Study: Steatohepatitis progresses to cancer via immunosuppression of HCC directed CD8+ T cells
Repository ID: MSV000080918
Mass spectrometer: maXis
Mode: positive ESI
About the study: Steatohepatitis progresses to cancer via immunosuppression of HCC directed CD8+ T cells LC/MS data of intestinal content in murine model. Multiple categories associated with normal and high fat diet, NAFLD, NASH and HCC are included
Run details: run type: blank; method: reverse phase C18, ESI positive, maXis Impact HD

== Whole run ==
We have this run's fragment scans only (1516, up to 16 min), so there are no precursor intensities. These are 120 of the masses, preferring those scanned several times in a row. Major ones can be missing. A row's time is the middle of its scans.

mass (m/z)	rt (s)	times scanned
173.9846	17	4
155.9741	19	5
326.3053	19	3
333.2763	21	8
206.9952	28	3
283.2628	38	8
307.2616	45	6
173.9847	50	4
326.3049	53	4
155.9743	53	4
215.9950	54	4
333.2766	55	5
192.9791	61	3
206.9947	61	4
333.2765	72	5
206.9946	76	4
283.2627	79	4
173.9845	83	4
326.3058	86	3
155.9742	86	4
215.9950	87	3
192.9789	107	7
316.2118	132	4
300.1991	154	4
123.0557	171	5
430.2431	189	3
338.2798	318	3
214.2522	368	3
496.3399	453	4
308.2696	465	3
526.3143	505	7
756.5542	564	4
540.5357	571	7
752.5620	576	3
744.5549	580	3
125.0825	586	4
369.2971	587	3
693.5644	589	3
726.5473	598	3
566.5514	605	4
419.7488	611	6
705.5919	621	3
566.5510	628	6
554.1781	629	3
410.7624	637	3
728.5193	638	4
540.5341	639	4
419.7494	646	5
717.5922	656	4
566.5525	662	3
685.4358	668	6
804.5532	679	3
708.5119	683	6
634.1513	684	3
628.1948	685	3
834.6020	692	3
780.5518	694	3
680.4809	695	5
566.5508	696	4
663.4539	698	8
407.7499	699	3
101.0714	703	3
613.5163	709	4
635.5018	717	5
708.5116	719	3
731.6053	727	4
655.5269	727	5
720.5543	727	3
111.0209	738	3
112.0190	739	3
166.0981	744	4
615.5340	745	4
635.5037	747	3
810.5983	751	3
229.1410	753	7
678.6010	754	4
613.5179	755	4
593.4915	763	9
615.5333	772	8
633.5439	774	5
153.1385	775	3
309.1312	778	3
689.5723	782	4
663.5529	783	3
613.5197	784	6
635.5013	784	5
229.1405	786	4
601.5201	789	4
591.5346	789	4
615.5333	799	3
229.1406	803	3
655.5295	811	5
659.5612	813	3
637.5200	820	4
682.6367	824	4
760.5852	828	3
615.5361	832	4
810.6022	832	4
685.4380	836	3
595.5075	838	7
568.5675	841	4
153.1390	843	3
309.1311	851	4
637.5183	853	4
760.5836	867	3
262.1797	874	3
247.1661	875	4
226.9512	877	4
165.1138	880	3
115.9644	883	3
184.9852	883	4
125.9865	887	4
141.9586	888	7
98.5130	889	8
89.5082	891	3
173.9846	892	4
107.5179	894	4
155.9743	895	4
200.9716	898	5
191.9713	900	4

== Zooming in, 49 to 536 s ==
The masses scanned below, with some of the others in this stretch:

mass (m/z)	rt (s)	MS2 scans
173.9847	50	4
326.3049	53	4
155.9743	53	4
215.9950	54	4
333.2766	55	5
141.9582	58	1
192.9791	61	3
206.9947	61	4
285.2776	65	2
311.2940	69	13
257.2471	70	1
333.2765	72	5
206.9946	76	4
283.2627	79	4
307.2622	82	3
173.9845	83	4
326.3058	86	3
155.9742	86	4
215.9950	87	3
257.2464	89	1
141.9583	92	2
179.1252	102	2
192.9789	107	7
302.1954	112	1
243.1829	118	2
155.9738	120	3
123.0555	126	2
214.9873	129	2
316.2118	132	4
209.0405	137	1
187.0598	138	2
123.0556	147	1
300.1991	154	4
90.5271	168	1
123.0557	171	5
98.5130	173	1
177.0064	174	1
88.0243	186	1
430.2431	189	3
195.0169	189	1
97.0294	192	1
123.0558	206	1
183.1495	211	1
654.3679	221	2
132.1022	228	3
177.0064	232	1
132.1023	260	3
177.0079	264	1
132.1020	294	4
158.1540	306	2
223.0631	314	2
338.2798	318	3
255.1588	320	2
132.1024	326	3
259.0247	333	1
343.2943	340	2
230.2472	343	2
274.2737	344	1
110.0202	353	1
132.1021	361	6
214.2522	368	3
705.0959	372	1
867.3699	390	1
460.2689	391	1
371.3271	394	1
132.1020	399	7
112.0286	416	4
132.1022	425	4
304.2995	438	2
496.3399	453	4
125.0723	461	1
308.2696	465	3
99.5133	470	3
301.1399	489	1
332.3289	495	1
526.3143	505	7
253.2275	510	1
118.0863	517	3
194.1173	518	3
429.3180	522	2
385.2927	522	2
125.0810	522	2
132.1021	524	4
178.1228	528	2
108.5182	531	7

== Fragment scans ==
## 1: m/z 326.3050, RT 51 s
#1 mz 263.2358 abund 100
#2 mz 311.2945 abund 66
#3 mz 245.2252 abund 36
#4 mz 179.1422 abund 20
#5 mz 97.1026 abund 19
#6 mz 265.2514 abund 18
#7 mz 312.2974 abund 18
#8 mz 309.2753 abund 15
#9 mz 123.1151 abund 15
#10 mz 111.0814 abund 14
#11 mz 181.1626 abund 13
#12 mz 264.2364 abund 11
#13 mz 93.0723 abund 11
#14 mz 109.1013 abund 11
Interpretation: Best ion formula, uncertain: C20H40NO2+. Estimated probability 0.86.
Peak assignments:
- 309.2753: C20H37O2+ (NH3 lost)
- 265.2514: C18H33O+ (C2H7NO lost)
- 263.2358: C18H31O+
- 245.2252: C18H29+
- 179.1422: C12H19O+
- 123.1151: C9H15+
- 111.0814: C7H11O+
- 109.1013: C8H13+
- 97.1026: C7H13+

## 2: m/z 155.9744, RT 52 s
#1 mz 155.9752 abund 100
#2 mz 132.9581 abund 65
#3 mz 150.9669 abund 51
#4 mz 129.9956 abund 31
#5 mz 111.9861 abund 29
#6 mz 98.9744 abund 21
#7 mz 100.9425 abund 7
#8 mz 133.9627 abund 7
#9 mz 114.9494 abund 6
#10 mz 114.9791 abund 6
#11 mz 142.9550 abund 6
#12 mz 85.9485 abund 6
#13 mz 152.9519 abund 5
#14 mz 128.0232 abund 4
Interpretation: Likely inorganic or metal-containing ion. Estimated probability 0.80.

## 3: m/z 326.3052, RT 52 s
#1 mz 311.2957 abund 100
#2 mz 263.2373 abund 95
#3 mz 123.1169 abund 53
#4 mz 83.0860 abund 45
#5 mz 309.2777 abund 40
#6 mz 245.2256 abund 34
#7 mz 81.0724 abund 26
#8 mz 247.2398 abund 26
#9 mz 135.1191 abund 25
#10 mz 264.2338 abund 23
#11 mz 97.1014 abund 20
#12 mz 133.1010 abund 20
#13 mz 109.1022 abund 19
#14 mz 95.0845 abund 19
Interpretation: Ion formula C20H40NO2+; adduct and structure open. Estimated probability 1.00.
Peak assignments:
- 309.2777: C20H37O2+ (NH3 lost)
- 264.2338: C17H30NO+
- 263.2373: C18H31O+
- 247.2398: C18H31+
- 245.2256: C18H29+
- 133.1010: C10H13+
- 123.1169: C9H15+
- 109.1022: C8H13+
- 97.1014: C7H13+
- 95.0845: C7H11+
- 83.0860: C6H11+

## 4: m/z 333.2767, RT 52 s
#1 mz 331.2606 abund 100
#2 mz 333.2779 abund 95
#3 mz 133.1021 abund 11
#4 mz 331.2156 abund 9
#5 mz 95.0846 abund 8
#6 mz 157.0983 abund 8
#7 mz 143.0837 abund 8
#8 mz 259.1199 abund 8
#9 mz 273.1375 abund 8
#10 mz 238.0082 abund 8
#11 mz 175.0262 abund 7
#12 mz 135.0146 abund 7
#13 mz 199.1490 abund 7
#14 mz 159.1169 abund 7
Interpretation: Ion formula C20H38NaO2+; adduct and structure open. Another ion of the same compound would help confirm this.

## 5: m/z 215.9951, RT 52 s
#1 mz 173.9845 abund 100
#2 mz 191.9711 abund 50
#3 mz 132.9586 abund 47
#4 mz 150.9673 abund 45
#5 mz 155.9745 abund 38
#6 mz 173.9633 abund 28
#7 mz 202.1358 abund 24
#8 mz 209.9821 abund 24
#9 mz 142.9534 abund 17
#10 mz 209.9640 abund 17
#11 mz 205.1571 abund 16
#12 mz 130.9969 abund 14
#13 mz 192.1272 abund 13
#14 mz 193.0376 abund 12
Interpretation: Likely inorganic or metal-containing ion. This scan alone may not settle the call. Estimated probability 0.78.

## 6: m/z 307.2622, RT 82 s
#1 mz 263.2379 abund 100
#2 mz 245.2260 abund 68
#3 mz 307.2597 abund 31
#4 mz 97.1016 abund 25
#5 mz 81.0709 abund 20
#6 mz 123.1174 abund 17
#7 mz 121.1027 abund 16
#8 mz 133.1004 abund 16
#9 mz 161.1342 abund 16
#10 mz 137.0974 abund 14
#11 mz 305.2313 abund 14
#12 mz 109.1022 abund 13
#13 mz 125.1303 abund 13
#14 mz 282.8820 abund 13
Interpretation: Ion formula C20H35O2+; adduct and structure open. Estimated probability 0.93.
Peak assignments:
- 307.2597: C20H35O2+ (precursor)
- 263.2379: C18H31O+ (C2H4O lost)
- 245.2260: C18H29+ (C2H6O2 lost)
- 137.0974: C9H13O+
- 133.1004: C10H13+
- 123.1174: C9H15+
- 121.1027: C9H13+
- 109.1022: C8H13+
- 97.1016: C7H13+
- 81.0709: C6H9+

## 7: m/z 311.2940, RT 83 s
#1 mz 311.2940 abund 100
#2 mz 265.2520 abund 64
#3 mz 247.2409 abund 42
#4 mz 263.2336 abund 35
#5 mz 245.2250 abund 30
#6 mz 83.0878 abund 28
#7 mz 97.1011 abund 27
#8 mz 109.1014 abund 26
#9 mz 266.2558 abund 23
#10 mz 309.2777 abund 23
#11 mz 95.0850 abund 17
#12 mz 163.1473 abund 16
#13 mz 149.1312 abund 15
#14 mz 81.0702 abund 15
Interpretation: [M+H]+ of FA 18:1 ethyl ester, C20H38O2. Estimated probability 0.91.
Peak assignments:
- 311.2940: C20H39O2+ (precursor)
- 265.2520: C18H33O+ (C2H6O lost)
- 247.2409: C18H31+
- 245.2250: C18H29+
- 163.1473: C12H19+
- 149.1312: C11H17+
- 109.1014: C8H13+
- 97.1011: C7H13+
- 95.0850: C7H11+
- 81.0702: C6H9+

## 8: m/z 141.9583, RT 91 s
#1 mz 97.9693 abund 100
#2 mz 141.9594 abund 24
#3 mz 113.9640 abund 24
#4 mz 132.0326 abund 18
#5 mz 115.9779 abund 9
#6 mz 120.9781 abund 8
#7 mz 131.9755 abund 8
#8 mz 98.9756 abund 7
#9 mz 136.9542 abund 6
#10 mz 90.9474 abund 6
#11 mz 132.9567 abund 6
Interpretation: Likely inorganic or metal-containing ion. Estimated probability 0.80.

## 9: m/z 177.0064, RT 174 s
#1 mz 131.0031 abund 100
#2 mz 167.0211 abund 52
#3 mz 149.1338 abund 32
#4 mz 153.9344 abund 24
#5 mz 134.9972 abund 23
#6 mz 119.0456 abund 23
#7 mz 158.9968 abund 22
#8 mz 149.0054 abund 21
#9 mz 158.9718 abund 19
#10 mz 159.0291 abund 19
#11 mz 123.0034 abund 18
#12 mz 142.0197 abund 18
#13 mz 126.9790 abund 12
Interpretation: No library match. No confident formula. Mass differences fit H2O to 158.9968.

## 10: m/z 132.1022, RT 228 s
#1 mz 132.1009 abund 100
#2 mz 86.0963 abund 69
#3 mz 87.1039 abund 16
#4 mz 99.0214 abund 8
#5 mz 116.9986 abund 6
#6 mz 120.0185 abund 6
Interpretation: Likely formula C6H13NO2 ([M+H]+, ion C6H14NO2+). Estimated probability 0.97. Class: Carboxylic acids and derivatives.
Peak assignments:
- 132.1009: C6H14NO2+ (precursor)
- 86.0963: C5H12N+ (CH2O2 lost)
Chance of each structure for C6H13NO2 [M+H]+:
- Leucine, CC(C)CC(N)C(=O)O, p=26%
- Isoleucine, CCC(C)C(N)C(=O)O, p=5%
- not listed, p=69%

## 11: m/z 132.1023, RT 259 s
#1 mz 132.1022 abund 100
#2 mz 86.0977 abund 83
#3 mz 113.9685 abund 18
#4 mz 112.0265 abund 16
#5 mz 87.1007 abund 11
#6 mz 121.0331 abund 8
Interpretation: Likely formula C6H13NO2 ([M+H]+, ion C6H14NO2+). Estimated probability 0.97. Class: Carboxylic acids and derivatives.
Peak assignments:
- 132.1022: C6H14NO2+ (precursor)
- 86.0977: C5H12N+ (CH2O2 lost)
Chance of each structure for C6H13NO2 [M+H]+:
- Leucine, CC(C)CC(N)C(=O)O, p=26%
- Isoleucine, CCC(C)C(N)C(=O)O, p=4%
- not listed, p=70%

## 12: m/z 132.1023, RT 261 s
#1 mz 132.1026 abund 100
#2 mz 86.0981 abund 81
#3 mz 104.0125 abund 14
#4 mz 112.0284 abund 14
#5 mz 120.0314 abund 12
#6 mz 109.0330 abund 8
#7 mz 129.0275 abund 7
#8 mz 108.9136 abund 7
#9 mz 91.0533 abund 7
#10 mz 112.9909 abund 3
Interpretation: Likely formula C6H13NO2 ([M+H]+, ion C6H14NO2+). Estimated probability 0.95. Class: Carboxylic acids and derivatives.
Peak assignments:
- 132.1026: C6H14NO2+ (precursor)
- 86.0981: C5H12N+ (CH2O2 lost)
Chance of each structure for C6H13NO2 [M+H]+:
- Leucine, CC(C)CC(N)C(=O)O, p=45%
- Isoleucine, CCC(C)C(N)C(=O)O, p=4%
- not listed, p=51%

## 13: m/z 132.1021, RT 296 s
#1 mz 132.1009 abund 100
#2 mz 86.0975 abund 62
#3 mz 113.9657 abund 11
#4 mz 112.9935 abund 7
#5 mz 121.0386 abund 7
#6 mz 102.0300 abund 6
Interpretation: Likely formula C6H13NO2 ([M+H]+, ion C6H14NO2+). Estimated probability 0.94. Class: Carboxylic acids and derivatives.
Peak assignments:
- 132.1009: C6H14NO2+ (precursor)
- 86.0975: C5H12N+ (CH2O2 lost)
Chance of each structure for C6H13NO2 [M+H]+:
- Isoleucine, CCC(C)C(N)C(=O)O, p=26%
- Leucine, CC(C)CC(N)C(=O)O, p=5%
- not listed, p=69%

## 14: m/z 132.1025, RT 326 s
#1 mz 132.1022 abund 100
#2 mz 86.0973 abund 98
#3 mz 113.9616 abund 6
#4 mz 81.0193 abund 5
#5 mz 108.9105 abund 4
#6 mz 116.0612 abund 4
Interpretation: Likely formula C6H13NO2 ([M+H]+, ion C6H14NO2+). Estimated probability 0.95. Class: Carboxylic acids and derivatives.
Peak assignments:
- 132.1022: C6H14NO2+ (precursor)
- 86.0973: C5H12N+ (CH2O2 lost)
Chance of each structure for C6H13NO2 [M+H]+:
- Isoleucine, CCC(C)C(N)C(=O)O, p=26%
- Leucine, CC(C)CC(N)C(=O)O, p=5%
- not listed, p=69%

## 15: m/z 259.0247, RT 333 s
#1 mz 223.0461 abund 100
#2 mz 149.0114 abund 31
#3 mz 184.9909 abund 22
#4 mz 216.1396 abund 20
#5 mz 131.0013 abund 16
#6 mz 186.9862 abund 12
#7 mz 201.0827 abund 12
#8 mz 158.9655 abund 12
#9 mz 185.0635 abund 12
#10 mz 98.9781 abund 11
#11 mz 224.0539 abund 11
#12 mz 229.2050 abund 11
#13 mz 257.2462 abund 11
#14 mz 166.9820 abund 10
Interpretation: Reads as iron adduct ion (FeC9H15O5+). This scan alone may not settle the call. Estimated probability 0.58.

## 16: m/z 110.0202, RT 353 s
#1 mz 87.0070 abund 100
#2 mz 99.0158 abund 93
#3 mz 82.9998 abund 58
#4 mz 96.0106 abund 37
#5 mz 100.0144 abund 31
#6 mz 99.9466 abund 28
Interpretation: Likely inorganic or metal-containing ion. This scan alone may not settle the call. Estimated probability 0.80.

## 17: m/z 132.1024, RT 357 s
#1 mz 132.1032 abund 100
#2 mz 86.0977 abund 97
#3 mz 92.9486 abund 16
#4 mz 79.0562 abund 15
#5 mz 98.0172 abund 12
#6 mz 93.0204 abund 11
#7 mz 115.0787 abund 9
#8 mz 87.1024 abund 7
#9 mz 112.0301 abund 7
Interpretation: Likely formula C6H13NO2 ([M+H]+, ion C6H14NO2+). Estimated probability 0.99. Class: Carboxylic acids and derivatives.
Peak assignments:
- 132.1032: C6H14NO2+ (precursor)
- 86.0977: C5H12N+ (CH2O2 lost)
Chance of each structure for C6H13NO2 [M+H]+:
- Leucine, CC(C)CC(N)C(=O)O, p=25%
- (2-amino-3-methylbutan-2-yl) formate, CC(C)C(C)(N)OC=O, p=3%
- Isoleucine, CCC(C)C(N)C(=O)O, p=3%
- not listed, p=69%

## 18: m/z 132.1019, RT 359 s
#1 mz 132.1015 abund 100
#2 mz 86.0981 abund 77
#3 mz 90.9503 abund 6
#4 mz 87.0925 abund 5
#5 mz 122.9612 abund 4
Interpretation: Likely formula C6H13NO2 ([M+H]+, ion C6H14NO2+). Estimated probability 0.95. Class: Carboxylic acids and derivatives.
Peak assignments:
- 132.1015: C6H14NO2+ (precursor)
- 86.0981: C5H12N+ (CH2O2 lost)
Chance of each structure for C6H13NO2 [M+H]+:
- Isoleucine, CCC(C)C(N)C(=O)O, p=26%
- Leucine, CC(C)CC(N)C(=O)O, p=5%
- not listed, p=69%

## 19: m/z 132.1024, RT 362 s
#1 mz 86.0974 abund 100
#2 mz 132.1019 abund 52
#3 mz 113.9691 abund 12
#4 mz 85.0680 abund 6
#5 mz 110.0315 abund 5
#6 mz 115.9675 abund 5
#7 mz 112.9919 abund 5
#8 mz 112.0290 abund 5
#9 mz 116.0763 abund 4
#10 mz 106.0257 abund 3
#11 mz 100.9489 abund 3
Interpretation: Likely formula C6H13NO2 ([M+H]+, ion C6H14NO2+). Estimated probability 0.99.
Peak assignments:
- 132.1019: C6H14NO2+ (precursor)
- 86.0974: C5H12N+ (CH2O2 lost)
Chance of each structure for C6H13NO2 [M+H]+:
- Isoleucine, CCC(C)C(N)C(=O)O, p=15%
- Leucine, CC(C)CC(N)C(=O)O, p=5%
- not listed, p=80%

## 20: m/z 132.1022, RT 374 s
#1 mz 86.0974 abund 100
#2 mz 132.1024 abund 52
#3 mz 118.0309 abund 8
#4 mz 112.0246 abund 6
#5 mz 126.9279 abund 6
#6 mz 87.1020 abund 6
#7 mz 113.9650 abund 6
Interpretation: Likely formula C6H13NO2 ([M+H]+, ion C6H14NO2+). Estimated probability 0.98. Class: Carboxylic acids and derivatives.
Peak assignments:
- 132.1024: C6H14NO2+ (precursor)
- 86.0974: C5H12N+ (CH2O2 lost)
Chance of each structure for C6H13NO2 [M+H]+:
- Leucine, CC(C)CC(N)C(=O)O, p=45%
- Isoleucine, CCC(C)C(N)C(=O)O, p=9%
- not listed, p=46%

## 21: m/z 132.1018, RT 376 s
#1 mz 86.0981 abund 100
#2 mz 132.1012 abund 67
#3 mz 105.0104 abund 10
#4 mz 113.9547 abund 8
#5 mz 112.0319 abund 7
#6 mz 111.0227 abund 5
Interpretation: Likely formula C6H13NO2 ([M+H]+, ion C6H14NO2+). Estimated probability 0.95. Class: Carboxylic acids and derivatives.
Peak assignments:
- 132.1012: C6H14NO2+ (precursor)
- 86.0981: C5H12N+ (CH2O2 lost)
Chance of each structure for C6H13NO2 [M+H]+:
- Isoleucine, CCC(C)C(N)C(=O)O, p=26%
- Leucine, CC(C)CC(N)C(=O)O, p=5%
- not listed, p=69%

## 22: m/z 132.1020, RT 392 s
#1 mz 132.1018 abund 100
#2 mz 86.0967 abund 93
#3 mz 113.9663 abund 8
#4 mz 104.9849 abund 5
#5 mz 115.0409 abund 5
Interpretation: Likely formula C6H13NO2 ([M+H]+, ion C6H14NO2+). Estimated probability 0.92. Class: Carboxylic acids and derivatives.
Peak assignments:
- 132.1018: C6H14NO2+ (precursor)
- 86.0967: C5H12N+ (CH2O2 lost)
Chance of each structure for C6H13NO2 [M+H]+:
- Isoleucine, CCC(C)C(N)C(=O)O, p=26%
- Leucine, CC(C)CC(N)C(=O)O, p=5%
- not listed, p=69%

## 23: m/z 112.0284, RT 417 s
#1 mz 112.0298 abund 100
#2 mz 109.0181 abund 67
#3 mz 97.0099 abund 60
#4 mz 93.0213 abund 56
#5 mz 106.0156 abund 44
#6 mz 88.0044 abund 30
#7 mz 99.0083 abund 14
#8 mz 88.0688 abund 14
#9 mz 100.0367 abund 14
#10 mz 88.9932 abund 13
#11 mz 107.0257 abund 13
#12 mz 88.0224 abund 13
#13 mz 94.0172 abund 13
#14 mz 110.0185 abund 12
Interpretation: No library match. No confident formula. Mass differences fit H2O to 94.0172.

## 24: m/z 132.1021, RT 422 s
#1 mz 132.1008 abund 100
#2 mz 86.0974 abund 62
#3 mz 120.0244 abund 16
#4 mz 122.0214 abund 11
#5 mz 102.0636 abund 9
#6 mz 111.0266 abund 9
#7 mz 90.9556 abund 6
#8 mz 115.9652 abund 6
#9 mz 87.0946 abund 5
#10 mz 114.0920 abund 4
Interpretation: Likely formula C6H13NO2 ([M+H]+, ion C6H14NO2+). Estimated probability 0.99.
Peak assignments:
- 132.1008: C6H14NO2+ (precursor)
- 114.0920: C6H12NO+ (H2O lost)
- 86.0974: C5H12N+ (CH2O2 lost)
Chance of each structure for C6H13NO2 [M+H]+:
- Isoleucine, CCC(C)C(N)C(=O)O, p=26%
- not listed, p=74%

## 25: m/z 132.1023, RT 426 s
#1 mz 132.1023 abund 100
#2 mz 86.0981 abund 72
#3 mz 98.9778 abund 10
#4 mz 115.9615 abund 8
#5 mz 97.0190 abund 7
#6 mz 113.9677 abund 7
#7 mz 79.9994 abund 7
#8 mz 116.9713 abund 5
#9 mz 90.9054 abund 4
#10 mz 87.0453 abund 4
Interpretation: Likely formula C6H13NO2 ([M+H]+, ion C6H14NO2+). Estimated probability 0.94. Class: Carboxylic acids and derivatives.
Peak assignments:
- 132.1023: C6H14NO2+ (precursor)
- 87.0453: C4H7O2+ (C2H7N lost)
- 86.0981: C5H12N+ (CH2O2 lost)
Chance of each structure for C6H13NO2 [M+H]+:
- Leucine, CC(C)CC(N)C(=O)O, p=50%
- Isoleucine, CCC(C)C(N)C(=O)O, p=7%
- not listed, p=43%

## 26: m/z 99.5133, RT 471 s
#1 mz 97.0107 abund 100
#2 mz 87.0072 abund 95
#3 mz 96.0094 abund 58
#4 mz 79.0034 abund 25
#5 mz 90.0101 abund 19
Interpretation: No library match. No confident formula.

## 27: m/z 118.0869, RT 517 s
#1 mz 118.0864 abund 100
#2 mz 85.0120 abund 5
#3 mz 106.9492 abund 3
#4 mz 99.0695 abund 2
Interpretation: Best ion formula, uncertain: C5H12NO2+. This scan alone may not settle the call.

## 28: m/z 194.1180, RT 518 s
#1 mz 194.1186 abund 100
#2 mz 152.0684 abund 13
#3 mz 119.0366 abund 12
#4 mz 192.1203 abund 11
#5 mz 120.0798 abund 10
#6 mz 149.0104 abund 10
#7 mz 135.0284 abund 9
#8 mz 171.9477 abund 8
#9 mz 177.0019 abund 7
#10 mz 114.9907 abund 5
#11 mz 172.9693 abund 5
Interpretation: Best ion formula, uncertain: C11H16NO2+. This scan alone may not settle the call.

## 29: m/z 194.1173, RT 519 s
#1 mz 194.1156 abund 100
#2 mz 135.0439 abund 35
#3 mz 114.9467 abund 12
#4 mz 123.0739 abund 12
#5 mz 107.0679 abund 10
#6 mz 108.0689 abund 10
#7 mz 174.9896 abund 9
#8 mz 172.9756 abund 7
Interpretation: Best ion formula, uncertain: C11H16NO2+.

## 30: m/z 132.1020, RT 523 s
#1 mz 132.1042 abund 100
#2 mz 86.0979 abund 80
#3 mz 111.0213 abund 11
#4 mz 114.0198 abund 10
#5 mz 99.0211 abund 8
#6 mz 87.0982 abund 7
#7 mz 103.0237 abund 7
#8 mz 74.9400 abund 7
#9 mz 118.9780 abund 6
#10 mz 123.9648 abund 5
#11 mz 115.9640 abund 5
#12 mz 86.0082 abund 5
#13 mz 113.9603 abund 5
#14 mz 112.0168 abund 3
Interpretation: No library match. No confident formula. Small ions: 86.0979 C5H12N+.

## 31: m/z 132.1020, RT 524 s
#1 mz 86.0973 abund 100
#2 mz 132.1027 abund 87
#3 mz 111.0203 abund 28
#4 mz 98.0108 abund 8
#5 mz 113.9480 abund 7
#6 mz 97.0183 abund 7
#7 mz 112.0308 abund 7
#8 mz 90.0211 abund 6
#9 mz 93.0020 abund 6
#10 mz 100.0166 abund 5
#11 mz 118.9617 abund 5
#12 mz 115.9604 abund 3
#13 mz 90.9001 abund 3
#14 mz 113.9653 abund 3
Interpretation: Likely formula C6H13NO2 ([M+H]+, ion C6H14NO2+). Estimated probability 0.92. Class: Carboxylic acids and derivatives. This scan alone may not settle the call.
Peak assignments:
- 132.1027: C6H14NO2+ (precursor)
- 86.0973: C5H12N+ (CH2O2 lost)
Chance of each structure for C6H13NO2 [M+H]+:
- Leucine, CC(C)CC(N)C(=O)O, p=16%
- Isoleucine, CCC(C)C(N)C(=O)O, p=3%
- not listed, p=81%

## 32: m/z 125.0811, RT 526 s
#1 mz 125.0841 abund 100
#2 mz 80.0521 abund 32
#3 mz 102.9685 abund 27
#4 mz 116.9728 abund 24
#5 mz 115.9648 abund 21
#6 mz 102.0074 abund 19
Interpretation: Best ion formula, uncertain: C5H9N4+. This scan alone may not settle the call.

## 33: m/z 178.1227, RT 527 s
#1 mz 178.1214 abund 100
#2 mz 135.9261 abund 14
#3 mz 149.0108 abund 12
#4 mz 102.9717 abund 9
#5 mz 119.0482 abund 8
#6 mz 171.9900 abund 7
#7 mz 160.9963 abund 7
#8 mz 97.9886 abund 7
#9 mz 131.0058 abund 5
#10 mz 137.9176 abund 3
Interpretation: Ion formula C11H16NO+; adduct and structure open. This scan alone may not settle the call.

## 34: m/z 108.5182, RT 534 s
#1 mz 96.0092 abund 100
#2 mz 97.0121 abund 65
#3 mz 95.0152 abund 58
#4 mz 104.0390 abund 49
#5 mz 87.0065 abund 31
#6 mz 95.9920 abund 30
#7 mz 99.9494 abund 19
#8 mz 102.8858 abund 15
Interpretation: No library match. No confident formula.

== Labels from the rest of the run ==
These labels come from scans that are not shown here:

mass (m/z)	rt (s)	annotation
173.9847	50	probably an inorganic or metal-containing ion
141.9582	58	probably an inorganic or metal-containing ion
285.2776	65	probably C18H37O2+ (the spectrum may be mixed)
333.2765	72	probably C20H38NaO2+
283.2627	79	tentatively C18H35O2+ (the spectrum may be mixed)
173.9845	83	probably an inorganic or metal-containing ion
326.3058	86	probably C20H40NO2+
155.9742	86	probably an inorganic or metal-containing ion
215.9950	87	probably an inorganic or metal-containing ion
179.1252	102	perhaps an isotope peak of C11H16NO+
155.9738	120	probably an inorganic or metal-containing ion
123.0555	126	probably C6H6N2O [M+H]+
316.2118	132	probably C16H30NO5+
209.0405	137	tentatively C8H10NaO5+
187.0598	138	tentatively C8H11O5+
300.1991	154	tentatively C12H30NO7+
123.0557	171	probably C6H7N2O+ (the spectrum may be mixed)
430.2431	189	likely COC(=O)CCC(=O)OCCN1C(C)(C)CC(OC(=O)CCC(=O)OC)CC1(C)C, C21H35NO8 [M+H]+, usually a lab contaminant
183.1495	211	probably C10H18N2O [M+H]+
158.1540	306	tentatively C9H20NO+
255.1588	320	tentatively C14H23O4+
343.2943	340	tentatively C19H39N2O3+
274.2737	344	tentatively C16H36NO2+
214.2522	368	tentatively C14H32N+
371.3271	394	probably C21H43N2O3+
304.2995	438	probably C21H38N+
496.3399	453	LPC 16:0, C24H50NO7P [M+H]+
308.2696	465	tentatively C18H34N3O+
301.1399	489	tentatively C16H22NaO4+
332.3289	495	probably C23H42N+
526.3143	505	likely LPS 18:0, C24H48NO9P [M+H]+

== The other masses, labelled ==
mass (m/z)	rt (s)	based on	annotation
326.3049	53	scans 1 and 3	tentatively C20H40NO2+
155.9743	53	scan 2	probably an inorganic or metal-containing ion
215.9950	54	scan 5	probably an inorganic or metal-containing ion
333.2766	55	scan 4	probably C20H38NaO2+
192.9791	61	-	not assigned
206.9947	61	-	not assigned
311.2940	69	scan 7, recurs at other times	FA 18:1 ethyl ester, C20H38O2 [M+H]+ (perhaps background, or a peak's tail)
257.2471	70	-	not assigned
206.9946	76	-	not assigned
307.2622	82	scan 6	C20H35O2+
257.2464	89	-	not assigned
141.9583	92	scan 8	probably an inorganic or metal-containing ion
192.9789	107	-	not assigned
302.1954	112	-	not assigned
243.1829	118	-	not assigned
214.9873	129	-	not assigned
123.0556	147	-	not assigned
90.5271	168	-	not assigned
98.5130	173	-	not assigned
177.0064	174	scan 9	not assigned
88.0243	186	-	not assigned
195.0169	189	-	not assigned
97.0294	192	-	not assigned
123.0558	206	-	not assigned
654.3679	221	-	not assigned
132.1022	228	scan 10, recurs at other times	probably C6H13NO2 [M+H]+ (perhaps background, or a peak's tail)
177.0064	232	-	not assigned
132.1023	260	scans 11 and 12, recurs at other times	probably C6H13NO2 [M+H]+ (perhaps background, or a peak's tail)
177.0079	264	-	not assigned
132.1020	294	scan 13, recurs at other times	probably C6H13NO2 [M+H]+ (perhaps background, or a peak's tail)
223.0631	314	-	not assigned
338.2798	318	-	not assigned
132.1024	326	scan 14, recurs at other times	probably C6H13NO2 [M+H]+ (perhaps background, or a peak's tail)
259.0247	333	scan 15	probably an iron adduct ion
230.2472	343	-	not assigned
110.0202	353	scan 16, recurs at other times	probably an inorganic or metal-containing ion (perhaps background, or a peak's tail)
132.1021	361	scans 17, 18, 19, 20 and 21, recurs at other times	probably C6H13NO2 [M+H]+ (perhaps background, or a peak's tail)
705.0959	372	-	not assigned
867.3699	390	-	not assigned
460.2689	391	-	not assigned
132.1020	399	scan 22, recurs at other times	probably C6H13NO2 [M+H]+ (perhaps background, or a peak's tail)
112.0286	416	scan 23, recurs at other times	not assigned (perhaps background, or a peak's tail)
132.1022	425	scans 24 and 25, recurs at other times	probably C6H13NO2 [M+H]+ (perhaps background, or a peak's tail)
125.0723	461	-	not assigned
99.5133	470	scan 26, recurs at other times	not assigned (perhaps background, or a peak's tail)
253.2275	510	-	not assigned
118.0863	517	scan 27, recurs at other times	tentatively C5H12NO2+ (perhaps background, or a peak's tail)
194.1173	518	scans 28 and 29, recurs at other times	tentatively C11H16NO2+ (perhaps background, or a peak's tail)
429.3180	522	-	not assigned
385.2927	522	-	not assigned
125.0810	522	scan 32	tentatively C5H9N4+
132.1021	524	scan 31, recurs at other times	probably C6H13NO2 [M+H]+ (perhaps background, or a peak's tail)
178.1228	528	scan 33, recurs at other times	probably C11H16NO+ (perhaps background, or a peak's tail)
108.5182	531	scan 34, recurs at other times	not assigned (perhaps background, or a peak's tail)